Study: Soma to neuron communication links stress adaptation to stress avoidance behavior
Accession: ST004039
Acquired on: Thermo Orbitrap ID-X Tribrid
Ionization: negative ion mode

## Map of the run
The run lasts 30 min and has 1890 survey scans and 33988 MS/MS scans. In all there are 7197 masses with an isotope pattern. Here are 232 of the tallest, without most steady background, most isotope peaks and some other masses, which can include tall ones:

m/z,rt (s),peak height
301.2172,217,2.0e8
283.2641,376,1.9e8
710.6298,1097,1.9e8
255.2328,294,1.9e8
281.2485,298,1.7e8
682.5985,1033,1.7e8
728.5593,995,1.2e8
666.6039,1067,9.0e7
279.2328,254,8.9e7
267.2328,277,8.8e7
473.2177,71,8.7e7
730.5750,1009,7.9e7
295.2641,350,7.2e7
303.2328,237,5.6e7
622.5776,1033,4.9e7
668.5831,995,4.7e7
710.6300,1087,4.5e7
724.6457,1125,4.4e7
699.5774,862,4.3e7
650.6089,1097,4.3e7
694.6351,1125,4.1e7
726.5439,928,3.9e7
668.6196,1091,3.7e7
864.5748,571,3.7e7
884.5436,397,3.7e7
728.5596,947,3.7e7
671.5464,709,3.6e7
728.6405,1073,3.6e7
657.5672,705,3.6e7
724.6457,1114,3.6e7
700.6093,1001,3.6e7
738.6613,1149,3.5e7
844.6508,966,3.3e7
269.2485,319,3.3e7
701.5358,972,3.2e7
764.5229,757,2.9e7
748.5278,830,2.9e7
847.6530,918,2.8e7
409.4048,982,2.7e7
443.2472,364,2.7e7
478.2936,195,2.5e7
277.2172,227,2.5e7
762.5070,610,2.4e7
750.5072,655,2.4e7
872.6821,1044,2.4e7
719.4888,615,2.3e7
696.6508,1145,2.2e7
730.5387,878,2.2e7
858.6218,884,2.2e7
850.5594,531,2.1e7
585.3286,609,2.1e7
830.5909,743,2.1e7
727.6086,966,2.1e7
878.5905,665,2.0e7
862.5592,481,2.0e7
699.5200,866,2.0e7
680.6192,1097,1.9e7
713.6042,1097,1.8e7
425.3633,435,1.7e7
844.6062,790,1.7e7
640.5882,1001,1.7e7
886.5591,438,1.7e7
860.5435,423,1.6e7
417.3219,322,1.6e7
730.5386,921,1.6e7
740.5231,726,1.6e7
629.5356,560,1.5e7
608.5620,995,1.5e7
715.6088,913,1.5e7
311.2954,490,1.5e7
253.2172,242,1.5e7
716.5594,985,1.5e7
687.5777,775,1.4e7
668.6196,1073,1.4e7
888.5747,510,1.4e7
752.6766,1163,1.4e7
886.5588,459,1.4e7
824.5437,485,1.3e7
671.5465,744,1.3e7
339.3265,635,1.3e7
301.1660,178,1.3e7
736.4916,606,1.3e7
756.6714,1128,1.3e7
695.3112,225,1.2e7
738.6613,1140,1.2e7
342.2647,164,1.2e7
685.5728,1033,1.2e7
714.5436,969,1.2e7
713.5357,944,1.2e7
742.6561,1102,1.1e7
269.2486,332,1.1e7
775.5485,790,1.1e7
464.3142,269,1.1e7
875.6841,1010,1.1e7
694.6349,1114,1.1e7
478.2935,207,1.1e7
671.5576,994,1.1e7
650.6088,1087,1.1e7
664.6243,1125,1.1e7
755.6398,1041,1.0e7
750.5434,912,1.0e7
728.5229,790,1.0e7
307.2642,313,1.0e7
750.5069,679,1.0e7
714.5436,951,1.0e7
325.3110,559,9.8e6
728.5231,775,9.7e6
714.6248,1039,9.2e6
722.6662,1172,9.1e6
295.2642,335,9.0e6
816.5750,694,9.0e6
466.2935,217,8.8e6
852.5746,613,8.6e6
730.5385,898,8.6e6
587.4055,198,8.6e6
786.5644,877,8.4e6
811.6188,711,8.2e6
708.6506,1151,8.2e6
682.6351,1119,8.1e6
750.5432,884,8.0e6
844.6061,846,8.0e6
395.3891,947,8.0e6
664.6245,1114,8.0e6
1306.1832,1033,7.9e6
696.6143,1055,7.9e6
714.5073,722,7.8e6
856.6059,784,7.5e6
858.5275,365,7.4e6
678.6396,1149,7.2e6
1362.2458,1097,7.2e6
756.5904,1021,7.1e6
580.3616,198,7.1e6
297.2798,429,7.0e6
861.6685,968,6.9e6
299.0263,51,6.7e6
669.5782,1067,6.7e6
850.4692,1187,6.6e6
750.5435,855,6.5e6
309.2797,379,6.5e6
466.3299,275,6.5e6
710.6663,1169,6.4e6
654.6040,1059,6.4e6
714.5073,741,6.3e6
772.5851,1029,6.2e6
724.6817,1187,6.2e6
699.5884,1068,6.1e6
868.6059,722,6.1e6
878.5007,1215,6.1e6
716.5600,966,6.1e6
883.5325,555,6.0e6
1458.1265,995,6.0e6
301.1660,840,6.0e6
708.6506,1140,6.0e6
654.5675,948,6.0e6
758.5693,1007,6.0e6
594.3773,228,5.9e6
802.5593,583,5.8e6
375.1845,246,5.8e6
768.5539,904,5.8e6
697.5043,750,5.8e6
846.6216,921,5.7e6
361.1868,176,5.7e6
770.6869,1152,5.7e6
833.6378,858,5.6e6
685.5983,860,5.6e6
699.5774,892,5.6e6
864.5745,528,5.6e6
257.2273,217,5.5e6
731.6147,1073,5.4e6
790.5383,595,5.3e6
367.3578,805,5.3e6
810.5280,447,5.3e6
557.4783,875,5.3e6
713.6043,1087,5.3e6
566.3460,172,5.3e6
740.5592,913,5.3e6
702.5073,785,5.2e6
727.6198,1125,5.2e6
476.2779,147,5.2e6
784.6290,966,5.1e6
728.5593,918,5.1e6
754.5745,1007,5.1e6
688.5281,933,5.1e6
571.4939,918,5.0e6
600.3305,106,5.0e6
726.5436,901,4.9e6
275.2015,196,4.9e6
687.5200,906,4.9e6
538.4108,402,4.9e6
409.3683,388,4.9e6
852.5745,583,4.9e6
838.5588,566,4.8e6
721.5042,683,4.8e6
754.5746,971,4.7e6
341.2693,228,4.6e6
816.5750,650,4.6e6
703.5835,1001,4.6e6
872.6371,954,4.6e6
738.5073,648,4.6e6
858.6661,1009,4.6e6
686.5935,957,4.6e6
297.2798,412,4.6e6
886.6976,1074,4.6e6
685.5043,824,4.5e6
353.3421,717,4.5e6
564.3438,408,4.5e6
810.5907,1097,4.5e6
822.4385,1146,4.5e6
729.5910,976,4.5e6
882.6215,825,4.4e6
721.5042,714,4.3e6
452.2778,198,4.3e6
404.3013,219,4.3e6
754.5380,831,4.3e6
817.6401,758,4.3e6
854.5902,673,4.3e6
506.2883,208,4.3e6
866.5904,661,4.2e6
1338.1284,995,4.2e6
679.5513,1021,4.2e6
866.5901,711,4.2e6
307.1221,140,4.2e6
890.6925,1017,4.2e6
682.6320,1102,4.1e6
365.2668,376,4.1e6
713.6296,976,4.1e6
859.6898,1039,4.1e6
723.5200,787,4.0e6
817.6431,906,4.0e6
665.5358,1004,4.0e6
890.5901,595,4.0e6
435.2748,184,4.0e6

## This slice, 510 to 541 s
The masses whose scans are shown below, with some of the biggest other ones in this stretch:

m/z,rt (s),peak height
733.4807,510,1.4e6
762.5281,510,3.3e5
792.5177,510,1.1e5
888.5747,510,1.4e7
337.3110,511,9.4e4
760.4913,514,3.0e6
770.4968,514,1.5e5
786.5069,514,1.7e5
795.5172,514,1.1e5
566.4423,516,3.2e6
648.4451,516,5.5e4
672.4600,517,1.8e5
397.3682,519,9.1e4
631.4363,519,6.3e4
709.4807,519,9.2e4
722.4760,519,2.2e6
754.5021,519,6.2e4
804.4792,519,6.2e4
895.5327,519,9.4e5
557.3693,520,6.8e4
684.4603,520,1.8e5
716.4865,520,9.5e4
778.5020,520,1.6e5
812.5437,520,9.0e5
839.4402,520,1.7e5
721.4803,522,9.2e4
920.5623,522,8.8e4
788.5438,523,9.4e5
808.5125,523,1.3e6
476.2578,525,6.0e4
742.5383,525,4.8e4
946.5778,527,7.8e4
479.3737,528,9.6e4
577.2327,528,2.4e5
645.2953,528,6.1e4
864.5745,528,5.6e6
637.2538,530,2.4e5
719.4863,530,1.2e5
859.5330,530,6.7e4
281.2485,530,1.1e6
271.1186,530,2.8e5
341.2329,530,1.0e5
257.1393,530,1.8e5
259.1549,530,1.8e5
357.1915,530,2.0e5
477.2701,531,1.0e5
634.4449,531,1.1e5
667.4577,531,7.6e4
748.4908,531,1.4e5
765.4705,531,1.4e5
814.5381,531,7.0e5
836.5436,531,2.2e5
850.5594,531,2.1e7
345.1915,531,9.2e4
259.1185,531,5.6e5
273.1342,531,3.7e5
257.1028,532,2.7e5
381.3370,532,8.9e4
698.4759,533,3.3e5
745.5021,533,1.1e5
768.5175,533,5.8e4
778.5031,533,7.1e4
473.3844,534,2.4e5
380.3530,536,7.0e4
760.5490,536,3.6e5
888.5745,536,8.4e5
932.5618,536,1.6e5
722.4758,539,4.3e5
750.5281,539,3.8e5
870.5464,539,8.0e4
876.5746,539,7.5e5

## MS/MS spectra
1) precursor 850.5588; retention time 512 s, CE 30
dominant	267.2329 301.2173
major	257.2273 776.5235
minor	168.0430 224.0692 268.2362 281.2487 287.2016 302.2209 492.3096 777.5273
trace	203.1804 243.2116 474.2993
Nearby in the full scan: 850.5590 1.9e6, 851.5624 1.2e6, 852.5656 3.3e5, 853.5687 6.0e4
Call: Lipid: PC 17:1_20:5 (C45H78NO8P, [M+CH3COO]-).
Annotated peaks: m/z 168.0430 C4H11NO4P- | m/z 224.0692 C7H15NO5P- | m/z 257.2273 C19H29- | m/z 267.2329 C17H31O2- | m/z 281.2487 C18H33O2- | m/z 287.2016 C19H27O2- | m/z 301.2173 C20H29O2- | m/z 492.3096 C24H47NO7P- | m/z 776.5235 C44H75NO8P- (C3H6O2 lost)

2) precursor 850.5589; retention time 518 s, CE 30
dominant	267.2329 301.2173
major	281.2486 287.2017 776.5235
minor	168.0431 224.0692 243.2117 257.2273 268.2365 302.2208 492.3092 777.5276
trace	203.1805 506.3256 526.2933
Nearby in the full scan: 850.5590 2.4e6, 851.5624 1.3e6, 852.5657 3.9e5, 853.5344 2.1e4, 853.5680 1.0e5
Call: PC 17:1_20:5, C45H78NO8P, [M+CH3COO]-; phosphatidylcholine by its class-specific fragments.
Annotated peaks: m/z 168.0431 C4H11NO4P- | m/z 224.0692 C7H15NO5P- | m/z 243.2117 C18H27- | m/z 257.2273 C19H29- | m/z 267.2329 C17H31O2- | m/z 281.2486 C18H33O2- | m/z 287.2017 C19H27O2- | m/z 301.2173 C20H29O2- | m/z 492.3092 C24H47NO7P- | m/z 776.5235 C44H75NO8P- (C3H6O2 lost)

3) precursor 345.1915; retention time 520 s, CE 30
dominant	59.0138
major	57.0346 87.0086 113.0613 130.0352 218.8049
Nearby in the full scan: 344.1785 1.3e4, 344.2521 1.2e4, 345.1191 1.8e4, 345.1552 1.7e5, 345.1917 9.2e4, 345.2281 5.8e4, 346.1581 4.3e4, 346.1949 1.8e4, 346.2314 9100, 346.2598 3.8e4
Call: The ion is C17H29O7-.
Annotated peaks: m/z 57.0346 C3H5O- | m/z 59.0138 C2H3O2- | m/z 87.0086 C3H3O3- | m/z 113.0613 C6H9O2-

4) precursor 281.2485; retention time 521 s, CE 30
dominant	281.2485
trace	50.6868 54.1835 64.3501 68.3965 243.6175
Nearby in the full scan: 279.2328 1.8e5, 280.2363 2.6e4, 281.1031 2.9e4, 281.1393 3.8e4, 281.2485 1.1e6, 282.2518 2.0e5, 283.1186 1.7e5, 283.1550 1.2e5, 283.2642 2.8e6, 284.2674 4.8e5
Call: Tentative composition C18H33O2-. A better scan would help confirm this.

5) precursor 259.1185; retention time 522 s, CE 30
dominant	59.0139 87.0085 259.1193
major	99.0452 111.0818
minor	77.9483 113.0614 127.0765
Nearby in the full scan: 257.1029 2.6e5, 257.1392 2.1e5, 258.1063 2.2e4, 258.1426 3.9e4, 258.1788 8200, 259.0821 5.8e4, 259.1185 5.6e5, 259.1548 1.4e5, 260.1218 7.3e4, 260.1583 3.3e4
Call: The ion is C12H19O6-.
Annotated peaks: m/z 59.0139 C2H3O2- | m/z 87.0085 C3H3O3- | m/z 99.0452 C5H7O2- | m/z 111.0818 C7H11O- | m/z 113.0614 C6H9O2- | m/z 127.0765 C7H11O2- | m/z 259.1193 C12H19O6- precursor

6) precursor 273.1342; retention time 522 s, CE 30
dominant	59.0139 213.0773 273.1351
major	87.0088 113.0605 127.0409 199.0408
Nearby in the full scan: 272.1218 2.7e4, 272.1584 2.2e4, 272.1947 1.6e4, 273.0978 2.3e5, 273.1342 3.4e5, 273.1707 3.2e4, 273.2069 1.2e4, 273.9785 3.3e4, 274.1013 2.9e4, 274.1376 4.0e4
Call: The ion is C13H21O6-.
Annotated peaks: m/z 59.0139 C2H3O2- | m/z 87.0088 C3H3O3- | m/z 113.0605 C6H9O2- | m/z 127.0409 C6H7O3- | m/z 213.0773 C10H13O5- (C3H8O lost) | m/z 273.1351 C13H21O6- precursor

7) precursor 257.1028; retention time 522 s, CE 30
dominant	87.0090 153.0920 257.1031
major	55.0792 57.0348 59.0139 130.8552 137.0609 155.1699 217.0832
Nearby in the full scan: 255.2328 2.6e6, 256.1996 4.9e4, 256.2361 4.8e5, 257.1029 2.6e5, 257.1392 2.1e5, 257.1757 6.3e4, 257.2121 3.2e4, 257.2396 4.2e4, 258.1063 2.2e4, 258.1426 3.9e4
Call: The ion is C12H17O6-.
Annotated peaks: m/z 57.0348 C3H5O- | m/z 59.0139 C2H3O2- | m/z 87.0090 C3H3O3- | m/z 137.0609 C8H9O2- | m/z 153.0920 C9H13O2- | m/z 257.1031 C12H17O6- precursor

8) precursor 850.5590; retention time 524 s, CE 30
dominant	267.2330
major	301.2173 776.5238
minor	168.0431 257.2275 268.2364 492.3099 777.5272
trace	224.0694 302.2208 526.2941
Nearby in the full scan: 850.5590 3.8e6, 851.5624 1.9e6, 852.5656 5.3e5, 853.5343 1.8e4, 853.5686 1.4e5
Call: The fragments point to phosphatidylcholine: PC 17:1_20:5, C45H78NO8P, [M+CH3COO]-. Double-bond positions are not determined.
Annotated peaks: m/z 168.0431 C4H11NO4P- | m/z 257.2275 C19H29- | m/z 267.2330 C17H31O2- | m/z 301.2173 C20H29O2- | m/z 492.3099 C24H47NO7P- | m/z 776.5238 C44H75NO8P- (C3H6O2 lost)

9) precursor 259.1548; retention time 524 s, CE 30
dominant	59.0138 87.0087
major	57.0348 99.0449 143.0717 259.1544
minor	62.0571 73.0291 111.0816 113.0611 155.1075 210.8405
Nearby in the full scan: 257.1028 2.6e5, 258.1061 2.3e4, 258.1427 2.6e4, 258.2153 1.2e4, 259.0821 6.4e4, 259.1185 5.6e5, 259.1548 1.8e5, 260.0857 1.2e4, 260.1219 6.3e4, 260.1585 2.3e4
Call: The ion is C13H23O5-.
Annotated peaks: m/z 57.0348 C3H5O- | m/z 59.0138 C2H3O2- | m/z 73.0291 C3H5O2- | m/z 87.0087 C3H3O3- | m/z 99.0449 C5H7O2- | m/z 111.0816 C7H11O- | m/z 113.0611 C6H9O2- | m/z 143.0717 C7H11O3- | m/z 155.1075 C9H15O2- | m/z 259.1544 C13H23O5- precursor

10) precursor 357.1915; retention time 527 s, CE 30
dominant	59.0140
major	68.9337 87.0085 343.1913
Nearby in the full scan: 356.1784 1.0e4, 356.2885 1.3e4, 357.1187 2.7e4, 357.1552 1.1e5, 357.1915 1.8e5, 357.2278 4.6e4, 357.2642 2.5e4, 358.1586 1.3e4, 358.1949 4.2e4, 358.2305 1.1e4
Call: The ion is C18H29O7-.
Annotated peaks: m/z 59.0140 C2H3O2- | m/z 87.0085 C3H3O3-

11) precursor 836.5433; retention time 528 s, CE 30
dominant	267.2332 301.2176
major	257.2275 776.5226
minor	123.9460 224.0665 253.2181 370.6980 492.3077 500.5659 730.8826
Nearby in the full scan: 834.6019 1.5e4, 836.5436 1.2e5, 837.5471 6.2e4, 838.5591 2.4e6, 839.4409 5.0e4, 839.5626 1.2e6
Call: [M+HCOO]- of PC 17:1_20:5, C45H78NO8P (rule-based lipid annotation).
Annotated peaks: m/z 253.2181 C16H29O2- | m/z 257.2275 C19H29- | m/z 267.2332 C17H31O2- | m/z 301.2176 C20H29O2- | m/z 776.5226 C44H75NO8P- (C2H4O2 lost)

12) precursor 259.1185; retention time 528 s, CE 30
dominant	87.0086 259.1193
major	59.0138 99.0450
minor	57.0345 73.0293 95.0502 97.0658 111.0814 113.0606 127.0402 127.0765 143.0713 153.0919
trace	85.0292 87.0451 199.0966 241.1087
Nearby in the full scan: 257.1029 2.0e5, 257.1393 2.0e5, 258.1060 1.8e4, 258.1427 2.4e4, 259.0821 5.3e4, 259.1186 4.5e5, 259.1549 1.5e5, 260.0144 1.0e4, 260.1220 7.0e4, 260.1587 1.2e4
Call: The ion is C12H19O6-.
Annotated peaks: m/z 57.0345 C3H5O- | m/z 59.0138 C2H3O2- | m/z 73.0293 C3H5O2- | m/z 85.0292 C4H5O2- | m/z 87.0086 C3H3O3- | m/z 87.0451 C4H7O2- | m/z 95.0502 C6H7O- | m/z 97.0658 C6H9O- | m/z 99.0450 C5H7O2- | m/z 111.0814 C7H11O- | m/z 113.0606 C6H9O2- | m/z 127.0402 C6H7O3- | m/z 127.0765 C7H11O2- | m/z 143.0713 C7H11O3- | m/z 153.0919 C9H13O2- | m/z 199.0966 C10H15O4- (C2H4O2 lost) | m/z 241.1087 C12H17O5- (H2O lost) | m/z 259.1193 C12H19O6- precursor

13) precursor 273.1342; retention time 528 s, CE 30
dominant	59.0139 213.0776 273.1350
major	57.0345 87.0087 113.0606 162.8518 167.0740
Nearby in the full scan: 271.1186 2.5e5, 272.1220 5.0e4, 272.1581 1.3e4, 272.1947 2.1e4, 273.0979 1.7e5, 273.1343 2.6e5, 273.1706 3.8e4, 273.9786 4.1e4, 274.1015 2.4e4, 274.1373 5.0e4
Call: The ion is C13H21O6-.
Annotated peaks: m/z 57.0345 C3H5O- | m/z 59.0139 C2H3O2- | m/z 87.0087 C3H3O3- | m/z 113.0606 C6H9O2- | m/z 213.0776 C10H13O5- (C3H8O lost) | m/z 273.1350 C13H21O6- precursor

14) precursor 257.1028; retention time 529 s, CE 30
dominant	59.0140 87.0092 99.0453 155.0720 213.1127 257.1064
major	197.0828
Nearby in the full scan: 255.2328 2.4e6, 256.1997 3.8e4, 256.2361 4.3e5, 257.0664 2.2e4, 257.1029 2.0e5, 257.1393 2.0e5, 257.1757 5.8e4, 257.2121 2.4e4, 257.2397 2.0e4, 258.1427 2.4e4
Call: The ion is C12H17O6-.
Annotated peaks: m/z 59.0140 C2H3O2- | m/z 87.0092 C3H3O3- | m/z 99.0453 C5H7O2- | m/z 155.0720 C8H11O3- | m/z 197.0828 C10H13O4- (C2H4O2 lost) | m/z 213.1127 C11H17O4- (CO2 lost)

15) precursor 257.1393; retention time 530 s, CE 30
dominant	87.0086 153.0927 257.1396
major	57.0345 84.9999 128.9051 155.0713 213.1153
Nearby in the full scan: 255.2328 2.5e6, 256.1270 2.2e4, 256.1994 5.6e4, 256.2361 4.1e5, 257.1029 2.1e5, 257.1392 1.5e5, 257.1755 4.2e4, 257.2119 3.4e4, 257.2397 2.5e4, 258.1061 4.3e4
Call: The ion is C13H21O5-.
Annotated peaks: m/z 57.0345 C3H5O- | m/z 87.0086 C3H3O3- | m/z 153.0927 C9H13O2- | m/z 155.0713 C8H11O3- | m/z 257.1396 C13H21O5- precursor

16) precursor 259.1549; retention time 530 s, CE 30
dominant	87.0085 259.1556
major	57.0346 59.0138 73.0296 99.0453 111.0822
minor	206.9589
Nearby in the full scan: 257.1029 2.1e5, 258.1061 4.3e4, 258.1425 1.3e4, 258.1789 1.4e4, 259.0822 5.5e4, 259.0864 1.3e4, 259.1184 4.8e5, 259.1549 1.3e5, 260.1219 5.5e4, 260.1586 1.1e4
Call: The ion is C13H23O5-.
Annotated peaks: m/z 57.0346 C3H5O- | m/z 59.0138 C2H3O2- | m/z 73.0296 C3H5O2- | m/z 87.0085 C3H3O3- | m/z 99.0453 C5H7O2- | m/z 111.0822 C7H11O- | m/z 259.1556 C13H23O5- precursor

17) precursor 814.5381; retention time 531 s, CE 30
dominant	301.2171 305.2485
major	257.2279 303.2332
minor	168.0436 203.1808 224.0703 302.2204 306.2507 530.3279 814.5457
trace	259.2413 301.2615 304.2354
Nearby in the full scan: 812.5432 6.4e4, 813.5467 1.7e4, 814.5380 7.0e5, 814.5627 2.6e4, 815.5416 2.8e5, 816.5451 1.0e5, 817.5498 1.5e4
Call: Likely formula C47H78NO8P ([M-H]-, ion C47H77NO8P-). Likely class: Glycerophospholipids.
Annotated peaks: m/z 168.0436 C4H11NO4P- | m/z 203.1808 C15H23- | m/z 224.0703 C7H15NO5P- | m/z 257.2279 C19H29- | m/z 301.2171 C20H29O2- | m/z 303.2332 C20H31O2- | m/z 305.2485 C20H33O2- | m/z 814.5457 C47H77NO8P- precursor
Chance of each structure for C47H78NO8P [M-H]-: CCC=CCC=CCC=CCC=CCC=CCCCC(=O)OC(COC(=O)CCCCCCC=CCC=CCC=CCCCCC)COP(=O)(O)OCCN(C)C 44% | not listed 56%

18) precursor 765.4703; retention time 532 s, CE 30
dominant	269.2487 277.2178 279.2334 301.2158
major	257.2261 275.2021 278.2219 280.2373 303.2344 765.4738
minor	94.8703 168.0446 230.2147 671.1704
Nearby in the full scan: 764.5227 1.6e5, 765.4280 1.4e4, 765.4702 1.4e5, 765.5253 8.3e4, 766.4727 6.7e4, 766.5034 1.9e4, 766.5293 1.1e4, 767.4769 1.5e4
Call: Likely formula C42H71O10P ([M-H]-, ion C42H70O10P-). Likely class: Glycerophospholipids.
Annotated peaks: m/z 269.2487 C17H33O2- | m/z 275.2021 C18H27O2- | m/z 277.2178 C18H29O2- | m/z 279.2334 C18H31O2- | m/z 765.4738 C42H70O10P- precursor

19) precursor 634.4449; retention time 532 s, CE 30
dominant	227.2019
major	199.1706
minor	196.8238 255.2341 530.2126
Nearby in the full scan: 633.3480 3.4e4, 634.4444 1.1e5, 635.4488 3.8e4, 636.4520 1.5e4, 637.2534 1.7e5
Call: Likely formula C33H66NO8P ([M-H]-, ion C33H65NO8P-). Likely class: Glycerophospholipids.
Annotated peaks: m/z 199.1706 C12H23O2- | m/z 227.2019 C14H27O2-

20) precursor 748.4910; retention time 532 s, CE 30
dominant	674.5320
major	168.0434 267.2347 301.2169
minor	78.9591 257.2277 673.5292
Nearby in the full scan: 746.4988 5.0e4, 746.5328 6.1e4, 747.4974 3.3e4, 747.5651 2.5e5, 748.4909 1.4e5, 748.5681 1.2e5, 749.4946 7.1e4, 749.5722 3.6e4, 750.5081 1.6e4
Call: The ion is C42H71NO8P-. Some main peaks are unassigned, so the spectrum may be mixed.

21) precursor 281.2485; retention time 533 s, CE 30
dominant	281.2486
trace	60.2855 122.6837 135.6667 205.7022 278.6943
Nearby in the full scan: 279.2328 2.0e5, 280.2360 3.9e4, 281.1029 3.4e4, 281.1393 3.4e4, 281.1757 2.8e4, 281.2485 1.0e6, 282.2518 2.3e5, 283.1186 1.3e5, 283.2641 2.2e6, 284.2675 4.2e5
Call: Tentative composition C18H33O2-. A better scan would help confirm this.

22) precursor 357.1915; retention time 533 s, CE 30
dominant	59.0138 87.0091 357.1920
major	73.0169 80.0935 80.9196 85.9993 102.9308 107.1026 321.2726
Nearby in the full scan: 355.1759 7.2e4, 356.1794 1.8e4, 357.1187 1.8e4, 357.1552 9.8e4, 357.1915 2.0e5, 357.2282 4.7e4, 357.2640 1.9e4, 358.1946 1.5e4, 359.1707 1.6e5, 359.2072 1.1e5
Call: The ion is C18H29O7-. A better scan would help confirm this. Some main peaks are unassigned, so the spectrum may be mixed.

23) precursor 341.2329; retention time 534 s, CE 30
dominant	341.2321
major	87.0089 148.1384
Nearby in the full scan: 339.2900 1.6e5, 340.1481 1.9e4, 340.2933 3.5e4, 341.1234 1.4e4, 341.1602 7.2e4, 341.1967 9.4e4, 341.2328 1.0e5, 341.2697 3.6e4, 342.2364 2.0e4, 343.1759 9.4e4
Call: The ion is C19H33O5-. A better scan would help confirm this. The spectrum may be mixed.

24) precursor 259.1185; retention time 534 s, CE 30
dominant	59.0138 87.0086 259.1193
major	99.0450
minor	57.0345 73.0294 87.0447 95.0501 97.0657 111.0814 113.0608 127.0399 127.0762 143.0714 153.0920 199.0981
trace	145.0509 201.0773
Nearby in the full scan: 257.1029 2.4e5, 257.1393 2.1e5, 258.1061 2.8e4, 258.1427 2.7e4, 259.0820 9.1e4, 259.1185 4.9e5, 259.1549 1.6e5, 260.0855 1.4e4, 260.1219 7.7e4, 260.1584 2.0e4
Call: The ion is C12H19O6-.
Annotated peaks: m/z 57.0345 C3H5O- | m/z 59.0138 C2H3O2- | m/z 73.0294 C3H5O2- | m/z 87.0086 C3H3O3- | m/z 87.0447 C4H7O2- | m/z 95.0501 C6H7O- | m/z 97.0657 C6H9O- | m/z 99.0450 C5H7O2- | m/z 111.0814 C7H11O- | m/z 113.0608 C6H9O2- | m/z 127.0399 C6H7O3- | m/z 127.0762 C7H11O2- | m/z 143.0714 C7H11O3- | m/z 153.0920 C9H13O2- | m/z 199.0981 C10H15O4- (C2H4O2 lost) | m/z 201.0773 C9H13O5- (C3H6O lost) | m/z 259.1193 C12H19O6- precursor

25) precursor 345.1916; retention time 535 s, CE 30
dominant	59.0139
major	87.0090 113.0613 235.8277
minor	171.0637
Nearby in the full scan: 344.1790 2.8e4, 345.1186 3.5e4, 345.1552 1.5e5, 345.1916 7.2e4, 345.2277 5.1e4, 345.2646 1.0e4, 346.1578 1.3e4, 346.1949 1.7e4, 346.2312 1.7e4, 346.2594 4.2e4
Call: Tentative composition C17H29O7-. The spectrum may be mixed.
Annotated peaks: m/z 59.0139 C2H3O2- | m/z 87.0090 C3H3O3- | m/z 113.0613 C6H9O2-

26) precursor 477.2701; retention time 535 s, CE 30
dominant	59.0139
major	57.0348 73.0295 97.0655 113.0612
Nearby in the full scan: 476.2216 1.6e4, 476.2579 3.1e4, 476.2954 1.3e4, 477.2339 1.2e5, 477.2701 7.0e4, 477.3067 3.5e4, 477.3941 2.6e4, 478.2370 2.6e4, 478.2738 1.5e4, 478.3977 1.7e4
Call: Tentative composition C23H41O10-. This ion alone may not settle the call. The spectrum may be mixed.
Annotated peaks: m/z 57.0348 C3H5O- | m/z 59.0139 C2H3O2- | m/z 73.0295 C3H5O2- | m/z 97.0655 C6H9O- | m/z 113.0612 C6H9O2-

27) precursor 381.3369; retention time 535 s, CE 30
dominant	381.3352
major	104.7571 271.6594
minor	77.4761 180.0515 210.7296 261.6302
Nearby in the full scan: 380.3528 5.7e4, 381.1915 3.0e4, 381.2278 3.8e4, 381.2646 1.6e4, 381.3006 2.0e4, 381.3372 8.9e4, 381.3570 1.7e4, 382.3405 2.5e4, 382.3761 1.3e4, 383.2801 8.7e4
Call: Tentative composition C24H45O3-. A better scan would help confirm this. The spectrum may be mixed.

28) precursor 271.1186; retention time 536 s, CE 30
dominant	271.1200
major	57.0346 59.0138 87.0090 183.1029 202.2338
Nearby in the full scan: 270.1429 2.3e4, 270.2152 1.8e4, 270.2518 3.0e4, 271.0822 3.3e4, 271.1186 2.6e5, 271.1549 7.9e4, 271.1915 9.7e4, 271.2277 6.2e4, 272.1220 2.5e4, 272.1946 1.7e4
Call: Tentative composition C13H19O6-. The spectrum may be mixed.
Annotated peaks: m/z 57.0346 C3H5O- | m/z 59.0138 C2H3O2- | m/z 87.0090 C3H3O3- | m/z 183.1029 C10H15O3- (C3H4O3 lost) | m/z 271.1200 C13H19O6- precursor

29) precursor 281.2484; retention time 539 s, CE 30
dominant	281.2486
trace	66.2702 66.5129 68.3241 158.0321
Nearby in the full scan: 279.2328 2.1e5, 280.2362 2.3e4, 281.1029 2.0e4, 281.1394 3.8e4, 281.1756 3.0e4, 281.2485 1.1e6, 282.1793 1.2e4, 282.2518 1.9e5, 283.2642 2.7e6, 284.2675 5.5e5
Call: Tentative composition C18H33O2-. A better scan would help confirm this.

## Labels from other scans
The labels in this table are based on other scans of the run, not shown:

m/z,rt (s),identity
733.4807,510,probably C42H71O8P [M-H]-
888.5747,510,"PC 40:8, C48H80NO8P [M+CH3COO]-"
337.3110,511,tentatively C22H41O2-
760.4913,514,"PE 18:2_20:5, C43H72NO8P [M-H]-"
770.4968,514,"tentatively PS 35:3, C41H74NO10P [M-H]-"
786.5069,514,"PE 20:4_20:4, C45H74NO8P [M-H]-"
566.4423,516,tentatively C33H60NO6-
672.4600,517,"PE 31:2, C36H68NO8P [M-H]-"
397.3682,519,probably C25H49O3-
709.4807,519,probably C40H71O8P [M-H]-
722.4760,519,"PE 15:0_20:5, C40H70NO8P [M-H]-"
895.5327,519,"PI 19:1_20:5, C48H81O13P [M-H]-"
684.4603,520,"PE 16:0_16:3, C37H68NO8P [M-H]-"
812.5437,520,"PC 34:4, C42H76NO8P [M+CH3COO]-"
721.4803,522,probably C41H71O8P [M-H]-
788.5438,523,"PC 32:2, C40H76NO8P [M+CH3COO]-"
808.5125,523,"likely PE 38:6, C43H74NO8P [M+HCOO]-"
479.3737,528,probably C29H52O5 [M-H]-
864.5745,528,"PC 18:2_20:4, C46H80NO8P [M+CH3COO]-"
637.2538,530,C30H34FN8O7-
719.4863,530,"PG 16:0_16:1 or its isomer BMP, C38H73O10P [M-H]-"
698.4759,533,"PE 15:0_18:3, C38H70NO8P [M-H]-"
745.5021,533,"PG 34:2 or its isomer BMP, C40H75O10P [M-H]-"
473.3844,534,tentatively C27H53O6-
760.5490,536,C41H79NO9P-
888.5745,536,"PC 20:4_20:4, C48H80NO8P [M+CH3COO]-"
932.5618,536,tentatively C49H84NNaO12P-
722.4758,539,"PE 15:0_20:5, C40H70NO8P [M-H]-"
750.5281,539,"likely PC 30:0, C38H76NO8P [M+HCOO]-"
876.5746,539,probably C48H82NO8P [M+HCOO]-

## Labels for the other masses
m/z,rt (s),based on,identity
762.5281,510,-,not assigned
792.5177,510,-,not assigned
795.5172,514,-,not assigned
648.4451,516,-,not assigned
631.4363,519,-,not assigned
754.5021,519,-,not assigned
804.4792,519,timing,probably [M-H+CH3COONa]- of the molecule that gives 722.4760 (PE 15:0_20:5)
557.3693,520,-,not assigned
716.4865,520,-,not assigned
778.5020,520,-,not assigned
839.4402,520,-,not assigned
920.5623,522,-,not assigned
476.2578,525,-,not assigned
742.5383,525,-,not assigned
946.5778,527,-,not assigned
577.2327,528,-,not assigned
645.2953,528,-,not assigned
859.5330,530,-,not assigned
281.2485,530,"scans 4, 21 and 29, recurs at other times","tentatively C18H33O2- (perhaps background, or a peak's tail)"
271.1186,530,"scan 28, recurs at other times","tentatively C13H19O6- (the spectrum may be mixed) (perhaps background, or a peak's tail)"
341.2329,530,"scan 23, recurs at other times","probably C19H33O5- (the spectrum may be mixed) (perhaps background, or a peak's tail)"
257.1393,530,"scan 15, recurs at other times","C13H21O5- (perhaps background, or a peak's tail)"
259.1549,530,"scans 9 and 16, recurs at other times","C13H23O5- (perhaps background, or a peak's tail)"
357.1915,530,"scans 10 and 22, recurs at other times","C18H29O7- (perhaps background, or a peak's tail)"
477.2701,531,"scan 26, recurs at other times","tentatively C23H41O10- (the spectrum may be mixed) (perhaps background, or a peak's tail)"
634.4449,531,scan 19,probably C33H66NO8P [M-H]-
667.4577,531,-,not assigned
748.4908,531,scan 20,probably C42H71NO8P- (the spectrum may be mixed)
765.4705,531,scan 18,probably C42H71O10P [M-H]-
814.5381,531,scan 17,probably C47H78NO8P [M-H]-
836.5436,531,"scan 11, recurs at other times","PC 17:1_20:5, C45H78NO8P [M+HCOO]- (perhaps background, or a peak's tail)"
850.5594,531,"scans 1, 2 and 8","PC 17:1_20:5, C45H78NO8P [M+CH3COO]-"
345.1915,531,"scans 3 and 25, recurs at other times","C17H29O7- (perhaps background, or a peak's tail)"
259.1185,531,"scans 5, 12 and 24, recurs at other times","C12H19O6- (perhaps background, or a peak's tail)"
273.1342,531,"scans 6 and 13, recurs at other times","C13H21O6- (perhaps background, or a peak's tail)"
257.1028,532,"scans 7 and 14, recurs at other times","C12H17O6- (perhaps background, or a peak's tail)"
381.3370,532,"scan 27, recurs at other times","tentatively C24H45O3- (the spectrum may be mixed) (perhaps background, or a peak's tail)"
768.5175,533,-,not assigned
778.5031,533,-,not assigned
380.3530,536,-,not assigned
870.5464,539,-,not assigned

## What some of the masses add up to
- At 519 s, 2 masses probably come from one molecule, PE 15:0_20:5 (C40H70NO8P): 722.4760 [M-H]- and 804.4792 [M-H+CH3COONa]-.